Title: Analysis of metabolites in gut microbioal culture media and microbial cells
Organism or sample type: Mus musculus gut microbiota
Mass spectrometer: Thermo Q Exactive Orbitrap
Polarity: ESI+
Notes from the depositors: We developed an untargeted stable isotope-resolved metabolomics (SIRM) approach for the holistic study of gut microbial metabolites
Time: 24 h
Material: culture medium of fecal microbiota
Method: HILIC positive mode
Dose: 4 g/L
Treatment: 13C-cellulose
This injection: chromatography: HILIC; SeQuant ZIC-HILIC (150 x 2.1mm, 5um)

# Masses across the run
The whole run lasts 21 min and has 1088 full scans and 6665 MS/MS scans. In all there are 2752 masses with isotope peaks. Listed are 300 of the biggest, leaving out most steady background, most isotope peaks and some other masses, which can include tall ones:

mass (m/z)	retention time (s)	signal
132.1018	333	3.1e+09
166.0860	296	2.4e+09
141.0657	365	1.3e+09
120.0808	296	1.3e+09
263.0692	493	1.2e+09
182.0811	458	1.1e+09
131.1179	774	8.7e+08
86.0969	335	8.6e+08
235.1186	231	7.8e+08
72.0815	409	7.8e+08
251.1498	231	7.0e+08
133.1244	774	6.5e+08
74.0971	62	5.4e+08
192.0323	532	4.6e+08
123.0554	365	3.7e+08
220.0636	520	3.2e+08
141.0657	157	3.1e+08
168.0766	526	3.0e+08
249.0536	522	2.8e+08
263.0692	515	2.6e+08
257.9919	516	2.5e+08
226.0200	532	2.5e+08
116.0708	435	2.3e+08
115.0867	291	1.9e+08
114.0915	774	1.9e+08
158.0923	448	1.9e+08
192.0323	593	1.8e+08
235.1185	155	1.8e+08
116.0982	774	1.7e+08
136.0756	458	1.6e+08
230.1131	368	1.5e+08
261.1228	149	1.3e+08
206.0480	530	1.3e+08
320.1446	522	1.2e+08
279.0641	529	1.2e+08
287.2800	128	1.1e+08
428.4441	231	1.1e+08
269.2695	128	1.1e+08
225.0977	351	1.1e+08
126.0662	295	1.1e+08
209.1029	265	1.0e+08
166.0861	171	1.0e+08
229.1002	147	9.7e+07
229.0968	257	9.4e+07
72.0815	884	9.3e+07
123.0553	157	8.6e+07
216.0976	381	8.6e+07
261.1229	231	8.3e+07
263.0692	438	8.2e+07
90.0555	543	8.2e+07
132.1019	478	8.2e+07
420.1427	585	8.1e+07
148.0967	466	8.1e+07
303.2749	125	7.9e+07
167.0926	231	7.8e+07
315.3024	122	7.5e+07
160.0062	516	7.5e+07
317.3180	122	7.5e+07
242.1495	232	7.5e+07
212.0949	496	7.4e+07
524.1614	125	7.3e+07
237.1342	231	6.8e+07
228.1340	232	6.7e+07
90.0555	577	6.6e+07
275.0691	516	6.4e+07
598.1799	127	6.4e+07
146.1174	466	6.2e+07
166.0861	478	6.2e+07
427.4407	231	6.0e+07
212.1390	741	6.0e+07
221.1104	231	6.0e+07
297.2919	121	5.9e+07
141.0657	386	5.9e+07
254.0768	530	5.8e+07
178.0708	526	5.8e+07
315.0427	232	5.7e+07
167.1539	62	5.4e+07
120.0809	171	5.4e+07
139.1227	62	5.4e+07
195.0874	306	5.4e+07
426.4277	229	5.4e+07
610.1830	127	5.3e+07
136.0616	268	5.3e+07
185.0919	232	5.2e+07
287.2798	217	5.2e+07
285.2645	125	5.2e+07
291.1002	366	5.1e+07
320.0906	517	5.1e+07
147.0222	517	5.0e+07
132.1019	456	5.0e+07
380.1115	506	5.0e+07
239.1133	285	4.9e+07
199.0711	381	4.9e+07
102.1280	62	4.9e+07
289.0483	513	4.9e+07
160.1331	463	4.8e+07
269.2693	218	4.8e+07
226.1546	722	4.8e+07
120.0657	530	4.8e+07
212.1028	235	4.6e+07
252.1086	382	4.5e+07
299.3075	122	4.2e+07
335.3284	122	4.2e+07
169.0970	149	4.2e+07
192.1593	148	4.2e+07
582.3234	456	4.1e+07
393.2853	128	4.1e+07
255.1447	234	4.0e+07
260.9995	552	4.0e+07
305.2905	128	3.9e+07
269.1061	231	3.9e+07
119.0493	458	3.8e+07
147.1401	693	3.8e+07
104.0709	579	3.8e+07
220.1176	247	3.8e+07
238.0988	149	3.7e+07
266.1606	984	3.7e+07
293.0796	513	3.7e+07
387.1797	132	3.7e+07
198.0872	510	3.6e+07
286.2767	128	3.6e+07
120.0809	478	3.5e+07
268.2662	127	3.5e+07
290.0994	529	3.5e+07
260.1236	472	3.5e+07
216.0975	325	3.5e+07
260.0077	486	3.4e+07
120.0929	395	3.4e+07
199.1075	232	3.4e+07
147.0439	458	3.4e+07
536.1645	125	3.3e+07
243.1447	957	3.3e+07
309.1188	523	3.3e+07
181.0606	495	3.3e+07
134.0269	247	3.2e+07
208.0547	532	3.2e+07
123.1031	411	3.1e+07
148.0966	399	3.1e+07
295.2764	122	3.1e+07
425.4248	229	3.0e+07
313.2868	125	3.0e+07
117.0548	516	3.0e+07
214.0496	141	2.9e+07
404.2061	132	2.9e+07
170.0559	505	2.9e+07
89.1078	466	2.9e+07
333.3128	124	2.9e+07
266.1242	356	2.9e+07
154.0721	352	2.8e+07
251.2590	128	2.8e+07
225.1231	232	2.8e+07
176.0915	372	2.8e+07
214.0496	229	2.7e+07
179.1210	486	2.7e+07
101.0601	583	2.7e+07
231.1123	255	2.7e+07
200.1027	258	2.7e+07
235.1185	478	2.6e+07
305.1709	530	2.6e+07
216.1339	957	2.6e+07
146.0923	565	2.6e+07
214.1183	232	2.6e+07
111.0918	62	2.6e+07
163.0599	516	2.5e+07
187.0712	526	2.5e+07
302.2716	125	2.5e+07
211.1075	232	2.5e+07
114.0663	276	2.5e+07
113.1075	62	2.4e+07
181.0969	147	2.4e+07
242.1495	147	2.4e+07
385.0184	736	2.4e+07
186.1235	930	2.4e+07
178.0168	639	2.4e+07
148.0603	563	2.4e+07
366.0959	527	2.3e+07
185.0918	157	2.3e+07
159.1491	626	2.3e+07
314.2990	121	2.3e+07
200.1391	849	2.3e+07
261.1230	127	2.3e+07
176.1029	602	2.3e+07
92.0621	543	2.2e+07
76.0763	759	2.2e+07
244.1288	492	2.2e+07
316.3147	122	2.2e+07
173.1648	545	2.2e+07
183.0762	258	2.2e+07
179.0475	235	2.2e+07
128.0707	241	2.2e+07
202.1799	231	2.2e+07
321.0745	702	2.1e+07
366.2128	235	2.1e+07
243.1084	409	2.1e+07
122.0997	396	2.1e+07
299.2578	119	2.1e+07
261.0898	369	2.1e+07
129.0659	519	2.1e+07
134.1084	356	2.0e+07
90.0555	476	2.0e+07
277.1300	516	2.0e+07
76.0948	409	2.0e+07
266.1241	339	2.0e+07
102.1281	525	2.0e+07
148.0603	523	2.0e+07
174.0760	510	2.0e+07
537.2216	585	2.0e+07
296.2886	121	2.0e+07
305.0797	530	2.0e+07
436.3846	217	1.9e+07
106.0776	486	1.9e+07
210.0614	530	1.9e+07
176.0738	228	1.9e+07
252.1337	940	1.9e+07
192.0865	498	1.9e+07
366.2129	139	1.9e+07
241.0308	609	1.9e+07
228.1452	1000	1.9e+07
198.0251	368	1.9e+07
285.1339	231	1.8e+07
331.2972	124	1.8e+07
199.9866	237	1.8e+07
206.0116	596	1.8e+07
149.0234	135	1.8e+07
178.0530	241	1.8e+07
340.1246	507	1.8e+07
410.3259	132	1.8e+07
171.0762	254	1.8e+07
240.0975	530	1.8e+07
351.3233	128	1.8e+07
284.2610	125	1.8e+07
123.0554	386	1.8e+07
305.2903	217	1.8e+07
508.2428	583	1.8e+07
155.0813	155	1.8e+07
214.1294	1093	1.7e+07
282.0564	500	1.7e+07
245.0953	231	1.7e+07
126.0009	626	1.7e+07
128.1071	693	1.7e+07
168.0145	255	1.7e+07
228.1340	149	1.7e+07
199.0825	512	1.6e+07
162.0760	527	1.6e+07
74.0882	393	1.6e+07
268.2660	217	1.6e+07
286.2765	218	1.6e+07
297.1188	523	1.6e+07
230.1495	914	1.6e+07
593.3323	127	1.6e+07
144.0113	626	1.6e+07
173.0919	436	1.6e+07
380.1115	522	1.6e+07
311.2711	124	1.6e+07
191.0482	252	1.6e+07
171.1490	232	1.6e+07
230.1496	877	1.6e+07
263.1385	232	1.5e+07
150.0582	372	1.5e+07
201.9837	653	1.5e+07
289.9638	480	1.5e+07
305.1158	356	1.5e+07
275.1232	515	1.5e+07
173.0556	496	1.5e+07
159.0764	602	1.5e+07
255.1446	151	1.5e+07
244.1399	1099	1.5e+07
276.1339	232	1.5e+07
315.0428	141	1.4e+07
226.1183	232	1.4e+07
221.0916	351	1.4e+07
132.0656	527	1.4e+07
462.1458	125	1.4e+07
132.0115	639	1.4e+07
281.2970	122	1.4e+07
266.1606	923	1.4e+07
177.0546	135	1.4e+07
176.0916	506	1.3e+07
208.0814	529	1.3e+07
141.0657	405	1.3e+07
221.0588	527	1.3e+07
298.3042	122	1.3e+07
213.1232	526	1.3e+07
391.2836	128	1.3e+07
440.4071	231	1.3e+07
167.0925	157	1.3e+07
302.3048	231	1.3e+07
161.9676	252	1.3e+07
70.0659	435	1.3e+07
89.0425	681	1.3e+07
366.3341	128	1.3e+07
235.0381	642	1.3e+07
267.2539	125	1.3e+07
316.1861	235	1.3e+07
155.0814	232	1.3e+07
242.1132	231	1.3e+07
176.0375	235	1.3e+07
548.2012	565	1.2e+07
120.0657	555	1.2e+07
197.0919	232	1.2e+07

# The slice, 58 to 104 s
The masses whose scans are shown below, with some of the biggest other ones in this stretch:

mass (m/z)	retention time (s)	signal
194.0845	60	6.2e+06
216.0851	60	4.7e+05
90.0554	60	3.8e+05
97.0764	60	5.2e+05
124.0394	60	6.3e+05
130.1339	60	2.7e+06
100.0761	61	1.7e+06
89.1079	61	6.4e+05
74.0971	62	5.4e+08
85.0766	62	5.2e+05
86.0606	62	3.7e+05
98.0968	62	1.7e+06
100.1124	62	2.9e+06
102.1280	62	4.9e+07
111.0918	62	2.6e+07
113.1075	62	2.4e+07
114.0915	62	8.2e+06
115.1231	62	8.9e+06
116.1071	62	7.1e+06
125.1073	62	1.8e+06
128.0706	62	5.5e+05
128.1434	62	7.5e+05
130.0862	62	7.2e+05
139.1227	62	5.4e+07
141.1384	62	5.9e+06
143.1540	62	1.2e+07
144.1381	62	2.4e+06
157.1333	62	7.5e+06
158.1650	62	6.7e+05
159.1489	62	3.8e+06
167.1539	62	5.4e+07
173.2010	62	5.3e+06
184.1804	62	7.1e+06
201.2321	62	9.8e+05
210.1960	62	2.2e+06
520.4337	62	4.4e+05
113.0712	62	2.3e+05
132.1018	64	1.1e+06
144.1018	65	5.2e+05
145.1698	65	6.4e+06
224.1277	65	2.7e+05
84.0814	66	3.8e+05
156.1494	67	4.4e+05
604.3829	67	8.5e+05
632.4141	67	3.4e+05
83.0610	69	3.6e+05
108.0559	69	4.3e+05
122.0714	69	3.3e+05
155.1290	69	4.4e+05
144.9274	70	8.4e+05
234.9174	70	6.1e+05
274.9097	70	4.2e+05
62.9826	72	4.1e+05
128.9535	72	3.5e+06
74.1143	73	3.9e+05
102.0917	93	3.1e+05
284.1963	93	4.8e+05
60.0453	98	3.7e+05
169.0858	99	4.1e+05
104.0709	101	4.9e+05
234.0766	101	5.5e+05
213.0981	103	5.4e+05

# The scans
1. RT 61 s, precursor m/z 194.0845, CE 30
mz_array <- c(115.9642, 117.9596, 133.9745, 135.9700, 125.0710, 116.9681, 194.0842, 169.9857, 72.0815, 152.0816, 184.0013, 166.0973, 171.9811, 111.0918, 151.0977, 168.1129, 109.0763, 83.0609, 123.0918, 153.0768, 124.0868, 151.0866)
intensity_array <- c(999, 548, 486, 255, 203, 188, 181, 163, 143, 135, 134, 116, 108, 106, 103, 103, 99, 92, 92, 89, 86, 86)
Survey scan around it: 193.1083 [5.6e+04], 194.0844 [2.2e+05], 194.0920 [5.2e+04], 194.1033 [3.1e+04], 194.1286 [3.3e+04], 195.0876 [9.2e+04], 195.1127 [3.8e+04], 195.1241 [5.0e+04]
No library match. Formula: undetermined. Small ions: 72.0815 C4H10N+.

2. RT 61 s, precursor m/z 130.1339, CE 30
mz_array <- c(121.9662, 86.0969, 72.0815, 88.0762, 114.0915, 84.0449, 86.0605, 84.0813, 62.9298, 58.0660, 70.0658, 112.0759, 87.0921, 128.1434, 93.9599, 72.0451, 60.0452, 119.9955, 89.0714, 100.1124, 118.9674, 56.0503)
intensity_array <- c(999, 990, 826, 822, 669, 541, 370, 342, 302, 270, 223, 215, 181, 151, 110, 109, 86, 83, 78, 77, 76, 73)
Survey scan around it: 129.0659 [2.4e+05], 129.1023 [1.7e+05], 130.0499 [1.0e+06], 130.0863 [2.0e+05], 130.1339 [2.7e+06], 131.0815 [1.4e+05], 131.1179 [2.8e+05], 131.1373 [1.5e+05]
Tentative composition C6H16N3+. Another ion of the same compound would help confirm this. Much of the strong signal is not assigned to this ion.

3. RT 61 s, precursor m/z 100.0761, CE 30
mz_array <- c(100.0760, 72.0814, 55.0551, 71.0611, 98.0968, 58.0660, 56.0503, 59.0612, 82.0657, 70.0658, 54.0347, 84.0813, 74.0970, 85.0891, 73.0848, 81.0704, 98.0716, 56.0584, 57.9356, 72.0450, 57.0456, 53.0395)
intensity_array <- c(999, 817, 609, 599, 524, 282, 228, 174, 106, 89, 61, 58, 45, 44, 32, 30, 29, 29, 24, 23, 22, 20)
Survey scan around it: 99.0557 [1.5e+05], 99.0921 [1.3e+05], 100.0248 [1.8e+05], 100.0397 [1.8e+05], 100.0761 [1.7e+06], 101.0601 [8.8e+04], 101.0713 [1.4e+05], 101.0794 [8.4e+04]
Ion formula C5H10NO+; adduct and structure open.
Annotated peaks:
- 100.0760 C5H10NO+ (precursor)
- 82.0657 C5H8N+ (loss of H2O)
- 72.0814 C4H10N+ (loss of CO)
- 70.0658 C4H8N+ (loss of CH2O)
- 58.0660 C3H8N+ (loss of C2H2O)
- 56.0503 C3H6N+ (loss of C2H4O)
- 55.0551 C4H7+ (loss of CH3NO)
- 54.0347 C3H4N+ (loss of C2H6O)

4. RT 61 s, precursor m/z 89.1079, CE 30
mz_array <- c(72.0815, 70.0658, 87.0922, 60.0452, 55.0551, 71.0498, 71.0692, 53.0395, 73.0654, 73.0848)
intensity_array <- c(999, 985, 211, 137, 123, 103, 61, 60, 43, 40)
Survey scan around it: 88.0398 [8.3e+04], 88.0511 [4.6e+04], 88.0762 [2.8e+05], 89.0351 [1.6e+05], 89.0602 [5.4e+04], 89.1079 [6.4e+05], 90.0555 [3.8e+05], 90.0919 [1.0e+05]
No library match. Formula: undetermined. Neutral losses: NH3 to 72.0815. Small ions: 87.0922 C4H11N2+, 72.0815 C4H10N+.

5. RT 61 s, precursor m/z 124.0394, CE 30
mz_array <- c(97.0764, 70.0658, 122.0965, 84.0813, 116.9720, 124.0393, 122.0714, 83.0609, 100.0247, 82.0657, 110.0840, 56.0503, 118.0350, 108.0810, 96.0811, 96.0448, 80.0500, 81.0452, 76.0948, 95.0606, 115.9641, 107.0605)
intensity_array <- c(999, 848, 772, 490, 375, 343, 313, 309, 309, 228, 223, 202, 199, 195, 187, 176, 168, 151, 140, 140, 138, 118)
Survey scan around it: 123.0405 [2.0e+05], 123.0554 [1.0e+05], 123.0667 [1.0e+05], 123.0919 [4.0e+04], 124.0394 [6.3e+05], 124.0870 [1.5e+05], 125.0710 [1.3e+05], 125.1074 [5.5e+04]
Tentative composition C6H6NO2+. Another ion of the same compound would help confirm this. Much of the strong signal is not assigned to this ion.

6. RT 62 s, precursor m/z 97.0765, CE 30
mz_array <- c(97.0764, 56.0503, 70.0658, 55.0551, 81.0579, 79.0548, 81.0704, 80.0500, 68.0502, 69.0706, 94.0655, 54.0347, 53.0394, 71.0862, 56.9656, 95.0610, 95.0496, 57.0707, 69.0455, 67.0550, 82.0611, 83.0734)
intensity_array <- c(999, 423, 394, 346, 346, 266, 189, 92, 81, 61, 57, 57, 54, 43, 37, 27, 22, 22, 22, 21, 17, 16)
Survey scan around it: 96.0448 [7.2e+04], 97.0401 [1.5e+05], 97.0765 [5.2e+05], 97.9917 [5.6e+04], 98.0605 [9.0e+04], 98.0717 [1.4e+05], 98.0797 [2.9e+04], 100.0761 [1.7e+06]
Tentative composition C5H9N2+. Class: Azoles.
Annotated peaks:
- 97.0764 C5H9N2+ (precursor)
- 80.0500 C5H6N+ (loss of NH3)
- 70.0658 C4H8N+ (loss of HCN)
- 69.0455 C3H5N2+ (loss of C2H4)
- 68.0502 C4H6N+ (loss of CH3N)
- 57.0707 C4H9+ (loss of CN2)
- 56.0503 C3H6N+ (loss of C2H3N)
- 55.0551 C4H7+ (loss of CH2N2)
- 54.0347 C3H4N+ (loss of C2H5N)
- 53.0394 C4H5+ (loss of CH4N2)

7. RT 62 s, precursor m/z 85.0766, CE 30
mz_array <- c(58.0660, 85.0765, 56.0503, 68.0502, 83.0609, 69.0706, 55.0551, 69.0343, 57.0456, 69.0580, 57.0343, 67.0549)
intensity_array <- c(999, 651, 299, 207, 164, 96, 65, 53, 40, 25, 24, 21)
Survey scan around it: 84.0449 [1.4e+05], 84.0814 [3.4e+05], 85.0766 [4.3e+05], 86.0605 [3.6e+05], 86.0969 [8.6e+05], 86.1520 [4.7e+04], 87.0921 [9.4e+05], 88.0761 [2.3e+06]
Tentative composition C4H9N2+.
Annotated peaks:
- 85.0765 C4H9N2+ (precursor)
- 68.0502 C4H6N+ (loss of NH3)
- 58.0660 C3H8N+ (loss of HCN)
- 56.0503 C3H6N+ (loss of CH3N)

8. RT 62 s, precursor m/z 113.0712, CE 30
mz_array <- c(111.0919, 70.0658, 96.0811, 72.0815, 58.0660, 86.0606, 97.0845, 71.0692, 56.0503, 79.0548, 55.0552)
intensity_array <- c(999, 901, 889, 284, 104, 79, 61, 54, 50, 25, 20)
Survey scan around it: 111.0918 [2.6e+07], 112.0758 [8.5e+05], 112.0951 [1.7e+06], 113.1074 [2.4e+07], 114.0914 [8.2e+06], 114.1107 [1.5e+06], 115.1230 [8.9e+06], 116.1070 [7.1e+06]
Tentative composition C5H9N2O+. The call may need more than this one scan. Much of the strong signal is not assigned to this ion. The spectrum may be mixed.

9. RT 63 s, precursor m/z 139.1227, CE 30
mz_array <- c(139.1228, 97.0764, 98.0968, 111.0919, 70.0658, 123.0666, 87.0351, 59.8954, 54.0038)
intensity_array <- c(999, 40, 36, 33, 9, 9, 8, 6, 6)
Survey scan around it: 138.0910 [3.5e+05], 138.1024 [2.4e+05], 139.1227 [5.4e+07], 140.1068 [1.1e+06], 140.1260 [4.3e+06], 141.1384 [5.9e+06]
Ion formula C8H15N2+; adduct and structure open.
Annotated peaks:
- 139.1228 C8H15N2+ (precursor)
- 111.0919 C6H11N2+ (loss of C2H4)
- 98.0968 C6H12N+ (loss of C2H3N)
- 97.0764 C5H9N2+ (loss of C3H6)
- 70.0658 C4H8N+ (loss of C4H7N)

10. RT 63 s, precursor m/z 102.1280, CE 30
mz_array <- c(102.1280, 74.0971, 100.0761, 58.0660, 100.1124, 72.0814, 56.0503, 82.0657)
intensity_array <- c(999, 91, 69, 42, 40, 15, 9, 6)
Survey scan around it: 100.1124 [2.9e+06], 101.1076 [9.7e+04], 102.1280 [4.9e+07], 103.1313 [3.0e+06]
Tentative composition C6H16N+.
Annotated peaks:
- 102.1280 C6H16N+ (precursor)
- 74.0971 C4H12N+ (loss of C2H4)
- 72.0814 C4H10N+ (loss of C2H6)
- 58.0660 C3H8N+ (loss of C3H8)

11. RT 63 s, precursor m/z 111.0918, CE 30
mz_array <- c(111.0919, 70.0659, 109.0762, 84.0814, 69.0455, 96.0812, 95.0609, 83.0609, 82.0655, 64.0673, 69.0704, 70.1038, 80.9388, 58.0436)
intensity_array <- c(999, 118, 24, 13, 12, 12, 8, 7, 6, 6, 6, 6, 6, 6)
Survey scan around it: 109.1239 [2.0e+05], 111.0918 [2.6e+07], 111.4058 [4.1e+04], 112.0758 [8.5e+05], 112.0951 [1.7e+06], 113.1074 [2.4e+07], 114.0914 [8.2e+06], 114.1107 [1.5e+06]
Comes out with scan 9, which has this ion among its fragments, so it may be a piece broken off in the ion source. From this scan alone: Ion formula C6H11N2+; adduct and structure open. May be an in-source fragment.
Annotated peaks:
- 111.0919 C6H11N2+ (precursor)
- 95.0609 C5H7N2+ (loss of CH4)
- 84.0814 C5H10N+ (loss of HCN)
- 83.0609 C4H7N2+ (loss of C2H4)
- 82.0655 C5H8N+ (loss of CH3N)
- 70.0659 C4H8N+ (loss of C2H3N)
- 69.0704 C5H9+ (loss of CH2N2)
- 69.0455 C3H5N2+ (loss of C3H6)

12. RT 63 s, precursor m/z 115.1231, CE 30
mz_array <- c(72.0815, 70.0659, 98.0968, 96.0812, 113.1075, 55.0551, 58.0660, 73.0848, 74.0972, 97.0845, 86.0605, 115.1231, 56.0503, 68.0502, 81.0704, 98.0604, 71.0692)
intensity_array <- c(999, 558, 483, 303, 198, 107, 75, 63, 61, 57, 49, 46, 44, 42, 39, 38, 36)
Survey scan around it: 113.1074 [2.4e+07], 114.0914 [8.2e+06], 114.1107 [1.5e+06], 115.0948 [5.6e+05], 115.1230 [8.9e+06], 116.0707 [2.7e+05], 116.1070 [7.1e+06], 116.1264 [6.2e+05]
Ion C6H15N2+, likely [M+H]+ of C6H14N2; structure open.
Annotated peaks:
- 115.1231 C6H15N2+ (precursor)
- 98.0968 C6H12N+ (loss of NH3)
- 74.0972 C4H12N+ (loss of C2H3N)
- 72.0815 C4H10N+ (loss of C2H5N)
- 70.0659 C4H8N+ (loss of C2H7N)
- 58.0660 C3H8N+ (loss of C3H7N)
- 56.0503 C3H6N+ (loss of C3H9N)
- 55.0551 C4H7+ (loss of C2H8N2)

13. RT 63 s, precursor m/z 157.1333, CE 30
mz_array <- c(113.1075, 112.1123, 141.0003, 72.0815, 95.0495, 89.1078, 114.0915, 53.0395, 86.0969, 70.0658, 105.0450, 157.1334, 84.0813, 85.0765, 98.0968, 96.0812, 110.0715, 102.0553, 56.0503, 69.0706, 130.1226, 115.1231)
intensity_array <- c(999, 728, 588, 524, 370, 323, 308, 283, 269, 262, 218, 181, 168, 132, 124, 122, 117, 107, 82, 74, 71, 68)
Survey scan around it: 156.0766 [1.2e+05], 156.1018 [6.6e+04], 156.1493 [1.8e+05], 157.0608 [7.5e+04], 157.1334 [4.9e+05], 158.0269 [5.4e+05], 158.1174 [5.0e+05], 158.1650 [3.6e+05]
Ion C8H17N2O+, likely [M+H]+ of C8H16N2O; structure open.
Annotated peaks:
- 157.1334 C8H17N2O+ (precursor)
- 130.1226 C7H16NO+ (loss of HCN)
- 115.1231 C6H15N2+ (loss of C2H2O)
- 114.0915 C6H12NO+ (loss of C2H5N)
- 113.1075 C6H13N2+ (loss of C2H4O)
- 112.1123 C7H14N+ (loss of CH3NO)
- 98.0968 C6H12N+ (loss of C2H5NO)
- 96.0812 C6H10N+ (loss of C2H7NO)
- 89.1078 C4H13N2+ (loss of C4H4O)
- 86.0969 C5H12N+ (loss of C3H5NO)
- 85.0765 C4H9N2+ (loss of C4H8O)
- 84.0813 C5H10N+ (loss of C3H7NO)
- 72.0815 C4H10N+ (loss of C4H7NO)
- 70.0658 C4H8N+ (loss of C4H9NO)
- 69.0706 C5H9+ (loss of C3H8N2O)
- 56.0503 C3H6N+
- 53.0395 C4H5+

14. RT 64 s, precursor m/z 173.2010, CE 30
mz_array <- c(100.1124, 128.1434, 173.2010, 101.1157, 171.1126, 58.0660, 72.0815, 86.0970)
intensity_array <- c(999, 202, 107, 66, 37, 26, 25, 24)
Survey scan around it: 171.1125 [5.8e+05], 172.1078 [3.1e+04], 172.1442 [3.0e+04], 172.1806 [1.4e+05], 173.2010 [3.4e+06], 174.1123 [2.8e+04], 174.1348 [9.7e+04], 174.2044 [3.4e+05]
Ion C10H25N2+, likely [M+H]+ of C10H24N2; structure open.
Possible structures for C10H24N2 [M+H]+ (probability):
- 1-N,1-N,3-N-triethylbutane-1,3-diamine, CCNC(C)CCN(CC)CC (14%)
- not listed (86%)
Annotated peaks:
- 173.2010 C10H25N2+ (precursor)
- 128.1434 C8H18N+ (loss of C2H7N)
- 100.1124 C6H14N+ (loss of C4H11N)

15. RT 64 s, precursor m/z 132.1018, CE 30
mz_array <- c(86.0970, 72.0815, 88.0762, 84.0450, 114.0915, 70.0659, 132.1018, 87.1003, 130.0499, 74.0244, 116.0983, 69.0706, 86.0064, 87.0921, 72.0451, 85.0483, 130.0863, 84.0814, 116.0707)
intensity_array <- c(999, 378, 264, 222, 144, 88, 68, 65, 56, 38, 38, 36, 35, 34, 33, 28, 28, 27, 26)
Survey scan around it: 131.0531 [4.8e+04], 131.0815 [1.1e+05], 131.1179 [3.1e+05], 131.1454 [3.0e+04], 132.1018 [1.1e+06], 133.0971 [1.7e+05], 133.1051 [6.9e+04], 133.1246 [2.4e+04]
Ion C6H14NO2+, likely [M+H]+ of C6H13NO2; structure open. Class: Carboxylic acids and derivatives.
Possible structures for C6H13NO2 [M+H]+ (probability):
- Leucine, CC(C)CC(N)C(=O)O (29%)
- Isoleucine, CCC(C)C(N)C(=O)O (10%)
- not listed (61%)
Annotated peaks:
- 132.1018 C6H14NO2+ (precursor)
- 114.0915 C6H12NO+ (loss of H2O)
- 88.0762 C4H10NO+ (loss of C2H4O)
- 86.0970 C5H12N+ (loss of CH2O2)
- 84.0450 C4H6NO+
- 72.0815 C4H10N+ (loss of C2H4O2)
- 70.0659 C4H8N+ (loss of C2H6O2)

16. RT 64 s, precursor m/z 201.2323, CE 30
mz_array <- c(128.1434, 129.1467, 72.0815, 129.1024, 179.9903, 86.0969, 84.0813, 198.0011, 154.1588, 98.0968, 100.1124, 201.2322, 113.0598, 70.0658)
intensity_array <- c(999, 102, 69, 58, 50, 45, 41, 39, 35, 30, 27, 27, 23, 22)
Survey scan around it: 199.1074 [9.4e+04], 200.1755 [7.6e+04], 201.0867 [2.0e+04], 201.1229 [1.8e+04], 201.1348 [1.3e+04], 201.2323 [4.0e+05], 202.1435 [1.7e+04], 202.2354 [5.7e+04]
Ion C12H29N2+, likely [M+H]+ of C12H28N2; structure open.
Possible structures for C12H28N2 [M+H]+ (probability):
- N,N,N',N'-tetraethylbutane-1,4-diamine, CCN(CC)CCCCN(CC)CC (41%)
- not listed (59%)
Annotated peaks:
- 201.2322 C12H29N2+ (precursor)
- 128.1434 C8H18N+ (loss of C4H11N)
- 86.0969 C5H12N+
- 84.0813 C5H10N+
- 72.0815 C4H10N+

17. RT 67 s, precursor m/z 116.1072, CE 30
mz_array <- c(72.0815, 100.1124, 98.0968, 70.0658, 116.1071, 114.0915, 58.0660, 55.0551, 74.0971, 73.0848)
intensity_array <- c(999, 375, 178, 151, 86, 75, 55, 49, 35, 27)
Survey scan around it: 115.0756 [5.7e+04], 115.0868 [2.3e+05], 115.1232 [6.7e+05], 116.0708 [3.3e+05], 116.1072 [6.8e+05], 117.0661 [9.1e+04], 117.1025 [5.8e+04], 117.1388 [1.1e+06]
Ion formula C6H14NO+; adduct and structure open.
Annotated peaks:
- 116.1071 C6H14NO+ (precursor)
- 98.0968 C6H12N+ (loss of H2O)
- 72.0815 C4H10N+ (loss of C2H4O)
- 70.0658 C4H8N+ (loss of C2H6O)
- 58.0660 C3H8N+ (loss of C3H6O)
- 55.0551 C4H7+ (loss of C2H7NO)

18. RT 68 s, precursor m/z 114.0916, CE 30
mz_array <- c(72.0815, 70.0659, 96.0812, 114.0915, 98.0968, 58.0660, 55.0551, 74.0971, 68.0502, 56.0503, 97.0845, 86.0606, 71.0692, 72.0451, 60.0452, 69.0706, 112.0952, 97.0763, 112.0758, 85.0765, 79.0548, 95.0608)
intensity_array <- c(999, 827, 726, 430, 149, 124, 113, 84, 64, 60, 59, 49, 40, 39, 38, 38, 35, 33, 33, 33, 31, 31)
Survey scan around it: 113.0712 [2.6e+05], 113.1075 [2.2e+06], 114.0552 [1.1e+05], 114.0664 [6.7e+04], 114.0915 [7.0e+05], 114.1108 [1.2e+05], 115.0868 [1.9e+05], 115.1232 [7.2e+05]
Ion formula C6H12NO+; adduct and structure open.
Annotated peaks:
- 114.0915 C6H12NO+ (precursor)
- 96.0812 C6H10N+ (loss of H2O)
- 86.0606 C4H8NO+ (loss of C2H4)
- 72.0815 C4H10N+ (loss of C2H2O)
- 70.0659 C4H8N+ (loss of C2H4O)
- 68.0502 C4H6N+ (loss of C2H6O)
- 58.0660 C3H8N+ (loss of C3H4O)
- 56.0503 C3H6N+ (loss of C3H6O)
- 55.0551 C4H7+ (loss of C2H5NO)

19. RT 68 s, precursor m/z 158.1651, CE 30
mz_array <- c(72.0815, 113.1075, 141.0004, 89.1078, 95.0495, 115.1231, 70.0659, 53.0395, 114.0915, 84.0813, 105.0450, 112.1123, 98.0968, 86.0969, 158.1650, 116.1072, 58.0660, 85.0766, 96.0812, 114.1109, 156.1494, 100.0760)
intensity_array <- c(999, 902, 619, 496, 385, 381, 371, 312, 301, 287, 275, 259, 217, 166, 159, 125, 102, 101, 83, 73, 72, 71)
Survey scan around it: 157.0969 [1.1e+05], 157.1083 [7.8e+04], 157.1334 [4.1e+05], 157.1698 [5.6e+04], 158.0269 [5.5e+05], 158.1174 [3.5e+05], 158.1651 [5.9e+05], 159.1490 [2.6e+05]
Ion formula C8H20N3+; adduct and structure open.
Annotated peaks:
- 158.1650 C8H20N3+ (precursor)
- 115.1231 C6H15N2+ (loss of C2H5N)
- 113.1075 C6H13N2+ (loss of C2H7N)
- 112.1123 C7H14N+ (loss of CH6N2)
- 98.0968 C6H12N+ (loss of C2H8N2)
- 89.1078 C4H13N2+ (loss of C4H7N)
- 86.0969 C5H12N+ (loss of C3H8N2)
- 85.0766 C4H9N2+ (loss of C4H11N)
- 84.0813 C5H10N+ (loss of C3H10N2)
- 72.0815 C4H10N+ (loss of C4H10N2)
- 70.0659 C4H8N+ (loss of C4H12N2)
- 58.0660 C3H8N+
- 53.0395 C4H5+

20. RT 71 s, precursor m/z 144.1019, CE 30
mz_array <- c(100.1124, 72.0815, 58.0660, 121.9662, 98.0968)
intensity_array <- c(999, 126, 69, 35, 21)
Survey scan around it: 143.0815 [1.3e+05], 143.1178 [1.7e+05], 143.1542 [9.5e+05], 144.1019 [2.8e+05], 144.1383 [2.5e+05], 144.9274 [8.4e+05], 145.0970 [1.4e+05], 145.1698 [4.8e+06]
Ion formula C7H14NO2+; adduct and structure open.
Annotated peaks:
- 100.1124 C6H14N+ (loss of CO2)
- 72.0815 C4H10N+ (loss of C3H4O2)
- 58.0660 C3H8N+ (loss of C4H6O2)

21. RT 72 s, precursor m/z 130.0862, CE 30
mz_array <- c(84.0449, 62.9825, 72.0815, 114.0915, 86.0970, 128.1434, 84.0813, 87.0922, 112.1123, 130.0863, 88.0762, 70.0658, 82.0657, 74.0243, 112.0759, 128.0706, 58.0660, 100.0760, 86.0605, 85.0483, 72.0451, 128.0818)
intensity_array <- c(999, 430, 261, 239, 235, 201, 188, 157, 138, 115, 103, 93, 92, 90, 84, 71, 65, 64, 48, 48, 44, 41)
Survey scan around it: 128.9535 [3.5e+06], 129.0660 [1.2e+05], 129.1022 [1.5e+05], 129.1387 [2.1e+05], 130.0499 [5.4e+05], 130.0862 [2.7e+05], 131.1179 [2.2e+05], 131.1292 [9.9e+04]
Ion C6H12NO2+, likely [M+H]+ of C6H11NO2; structure open. The spectrum may be mixed.
Annotated peaks:
- 130.0863 C6H12NO2+ (precursor)
- 112.0759 C6H10NO+ (loss of H2O)
- 100.0760 C5H10NO+ (loss of CH2O)
- 88.0762 C4H10NO+ (loss of C2H2O)
- 86.0970 C5H12N+ (loss of CO2)
- 86.0605 C4H8NO+ (loss of C2H4O)
- 84.0813 C5H10N+ (loss of CH2O2)
- 84.0449 C4H6NO+ (loss of C2H6O)
- 82.0657 C5H8N+ (loss of CH4O2)
- 74.0243 C2H4NO2+ (loss of C4H8)
- 72.0815 C4H10N+ (loss of C2H2O2)
- 72.0451 C3H6NO+ (loss of C3H6O)
- 70.0658 C4H8N+ (loss of C2H4O2)
- 58.0660 C3H8N+ (loss of C3H4O2)

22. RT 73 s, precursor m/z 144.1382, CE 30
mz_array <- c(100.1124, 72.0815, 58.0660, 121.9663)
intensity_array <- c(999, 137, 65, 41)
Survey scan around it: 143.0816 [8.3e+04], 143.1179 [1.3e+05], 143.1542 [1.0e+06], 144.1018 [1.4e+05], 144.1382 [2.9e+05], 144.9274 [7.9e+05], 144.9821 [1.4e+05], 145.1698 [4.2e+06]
Ion C8H18NO+, likely [M+H]+ of C8H17NO; structure open.
Possible structures for C8H17NO [M+H]+ (probability):
- 3-(diethylamino)butan-2-one, CCN(CC)C(C)C(C)=O (12%)
- 2-ethenoxy-N,N-diethylethanamine, C=COCCN(CC)CC (3%)
- not listed (85%)
Annotated peaks:
- 100.1124 C6H14N+ (loss of C2H4O)
- 72.0815 C4H10N+ (loss of C4H8O)
- 58.0660 C3H8N+ (loss of C5H10O)

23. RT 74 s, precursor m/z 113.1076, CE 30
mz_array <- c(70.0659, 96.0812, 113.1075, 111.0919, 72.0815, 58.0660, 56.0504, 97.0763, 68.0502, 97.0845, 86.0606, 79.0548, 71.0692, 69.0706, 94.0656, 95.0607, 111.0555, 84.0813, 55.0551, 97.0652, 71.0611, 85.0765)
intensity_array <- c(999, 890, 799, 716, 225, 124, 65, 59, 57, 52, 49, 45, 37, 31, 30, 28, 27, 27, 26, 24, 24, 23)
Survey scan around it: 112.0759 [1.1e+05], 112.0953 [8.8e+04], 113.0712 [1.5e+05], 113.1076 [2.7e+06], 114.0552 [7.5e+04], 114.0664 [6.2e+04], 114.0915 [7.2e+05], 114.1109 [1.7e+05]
Ion formula C6H13N2+; adduct and structure open.
Annotated peaks:
- 113.1075 C6H13N2+ (precursor)
- 97.0763 C5H9N2+ (loss of CH4)
- 96.0812 C6H10N+ (loss of NH3)
- 72.0815 C4H10N+ (loss of C2H3N)
- 70.0659 C4H8N+ (loss of C2H5N)
- 68.0502 C4H6N+ (loss of C2H7N)
- 58.0660 C3H8N+ (loss of C3H5N)
- 56.0504 C3H6N+ (loss of C3H7N)

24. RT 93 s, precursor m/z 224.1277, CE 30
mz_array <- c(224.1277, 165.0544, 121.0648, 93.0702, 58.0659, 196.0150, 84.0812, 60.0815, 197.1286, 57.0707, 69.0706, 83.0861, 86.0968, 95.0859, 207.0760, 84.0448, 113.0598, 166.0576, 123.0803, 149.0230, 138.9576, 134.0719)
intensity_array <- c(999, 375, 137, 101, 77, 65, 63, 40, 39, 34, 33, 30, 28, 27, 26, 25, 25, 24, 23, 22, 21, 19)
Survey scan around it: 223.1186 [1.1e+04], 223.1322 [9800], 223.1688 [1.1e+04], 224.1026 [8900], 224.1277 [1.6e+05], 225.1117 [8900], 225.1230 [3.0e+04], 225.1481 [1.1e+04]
Ion formula C12H18NO3+; adduct and structure open.
Annotated peaks:
- 224.1277 C12H18NO3+ (precursor)
- 165.0544 C9H9O3+ (loss of C3H9N)
- 123.0803 C8H11O+
- 121.0648 C8H9O+
- 113.0598 C6H9O2+
- 95.0859 C7H11+
- 93.0702 C7H9+
- 86.0968 C5H12N+
- 84.0812 C5H10N+
- 84.0448 C4H6NO+
- 83.0861 C6H11+
- 69.0706 C5H9+
- 60.0815 C3H10N+
- 58.0659 C3H8N+
- 57.0707 C4H9+

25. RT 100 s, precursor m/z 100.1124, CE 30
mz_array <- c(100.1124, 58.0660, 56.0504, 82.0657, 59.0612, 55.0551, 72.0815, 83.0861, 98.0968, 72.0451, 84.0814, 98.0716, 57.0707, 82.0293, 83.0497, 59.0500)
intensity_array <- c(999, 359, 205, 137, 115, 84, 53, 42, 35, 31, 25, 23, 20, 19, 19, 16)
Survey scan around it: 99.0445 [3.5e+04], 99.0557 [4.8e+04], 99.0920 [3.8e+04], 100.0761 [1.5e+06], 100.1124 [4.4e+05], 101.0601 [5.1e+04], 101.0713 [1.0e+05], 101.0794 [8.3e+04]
Ion formula C6H14N+; adduct and structure open. Another ion of the same compound would help confirm this.
Annotated peaks:
- 100.1124 C6H14N+ (precursor)
- 84.0814 C5H10N+ (loss of CH4)
- 83.0861 C6H11+ (loss of NH3)
- 72.0815 C4H10N+ (loss of C2H4)
- 58.0660 C3H8N+ (loss of C3H6)
- 57.0707 C4H9+ (loss of C2H5N)
- 56.0504 C3H6N+ (loss of C3H8)
- 55.0551 C4H7+ (loss of C2H7N)

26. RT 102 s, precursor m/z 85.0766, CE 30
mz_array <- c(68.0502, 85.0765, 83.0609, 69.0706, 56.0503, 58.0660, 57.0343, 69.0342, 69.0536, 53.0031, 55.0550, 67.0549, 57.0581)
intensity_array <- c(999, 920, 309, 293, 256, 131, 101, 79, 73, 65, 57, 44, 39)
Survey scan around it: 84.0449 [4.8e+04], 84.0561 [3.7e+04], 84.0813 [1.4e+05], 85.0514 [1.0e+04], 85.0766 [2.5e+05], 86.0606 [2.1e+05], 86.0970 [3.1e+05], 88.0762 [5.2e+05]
Tentative composition C4H9N2+.
Annotated peaks:
- 85.0765 C4H9N2+ (precursor)
- 68.0502 C4H6N+ (loss of NH3)
- 58.0660 C3H8N+ (loss of HCN)
- 56.0503 C3H6N+ (loss of CH3N)

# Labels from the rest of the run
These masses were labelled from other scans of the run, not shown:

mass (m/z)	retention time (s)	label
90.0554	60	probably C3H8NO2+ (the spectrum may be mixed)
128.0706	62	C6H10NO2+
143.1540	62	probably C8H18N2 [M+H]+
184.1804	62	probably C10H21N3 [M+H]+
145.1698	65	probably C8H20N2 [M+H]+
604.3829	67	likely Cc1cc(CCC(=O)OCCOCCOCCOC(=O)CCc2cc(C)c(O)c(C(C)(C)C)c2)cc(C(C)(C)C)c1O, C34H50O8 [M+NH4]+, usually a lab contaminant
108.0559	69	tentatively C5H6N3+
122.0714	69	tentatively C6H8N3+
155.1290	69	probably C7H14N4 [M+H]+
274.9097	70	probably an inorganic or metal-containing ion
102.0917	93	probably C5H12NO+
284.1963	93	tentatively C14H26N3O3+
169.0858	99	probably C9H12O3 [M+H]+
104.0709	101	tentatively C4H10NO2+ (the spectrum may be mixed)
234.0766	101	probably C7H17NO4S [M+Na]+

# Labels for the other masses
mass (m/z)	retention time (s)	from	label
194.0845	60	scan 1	unknown
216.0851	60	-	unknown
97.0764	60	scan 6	tentatively C5H9N2+
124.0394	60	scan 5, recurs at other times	tentatively C6H6NO2+ (the spectrum may be mixed) (perhaps background, or a peak's tail)
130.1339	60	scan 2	tentatively C6H16N3+ (the spectrum may be mixed)
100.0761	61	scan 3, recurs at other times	C5H10NO+ (perhaps background, or a peak's tail)
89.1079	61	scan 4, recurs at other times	unknown (perhaps background, or a peak's tail)
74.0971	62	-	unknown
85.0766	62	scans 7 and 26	tentatively C4H9N2+
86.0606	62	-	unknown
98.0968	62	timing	probably [M+H-NH3]+ of the molecule that gives 115.1231 (C6H14N2)
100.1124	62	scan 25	probably C6H14N+
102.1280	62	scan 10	tentatively C6H16N+
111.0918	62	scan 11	probably C6H11N2+
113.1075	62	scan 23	C6H13N2+
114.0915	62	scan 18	C6H12NO+
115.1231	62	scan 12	probably C6H14N2 [M+H]+
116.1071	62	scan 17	C6H14NO+
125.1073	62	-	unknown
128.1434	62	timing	probably an in-source fragment of the molecule that gives 173.2010 (C10H24N2)
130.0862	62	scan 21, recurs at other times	probably C6H11NO2 [M+H]+ (the spectrum may be mixed) (perhaps background, or a peak's tail)
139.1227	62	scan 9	C8H15N2+
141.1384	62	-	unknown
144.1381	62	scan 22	probably C8H17NO [M+H]+
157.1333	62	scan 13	probably C8H16N2O [M+H]+
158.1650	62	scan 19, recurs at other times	C8H20N3+ (perhaps background, or a peak's tail)
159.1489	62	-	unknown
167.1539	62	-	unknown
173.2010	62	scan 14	probably C10H24N2 [M+H]+
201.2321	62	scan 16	probably C12H28N2 [M+H]+
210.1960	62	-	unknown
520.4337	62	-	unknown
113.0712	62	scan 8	tentatively C5H9N2O+ (the spectrum may be mixed)
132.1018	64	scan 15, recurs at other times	probably C6H13NO2 [M+H]+ (perhaps background, or a peak's tail)
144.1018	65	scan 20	C7H14NO2+
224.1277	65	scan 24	C12H18NO3+
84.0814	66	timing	probably an in-source fragment of the molecule that gives 224.1277 (C12H18NO3+)
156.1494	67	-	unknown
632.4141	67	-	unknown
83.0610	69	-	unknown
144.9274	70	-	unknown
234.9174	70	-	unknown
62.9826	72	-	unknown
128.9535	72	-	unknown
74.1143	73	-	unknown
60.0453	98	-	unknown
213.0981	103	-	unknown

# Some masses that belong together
- At 62 s, 2 masses probably come from one molecule, C6H14N2: 115.1231 [M+H]+ and 98.0968 [M+H-NH3]+.
- At 62 s, 2 masses probably come from one molecule, C10H24N2: 173.2010 [M+H]+ and 128.1434 fragment.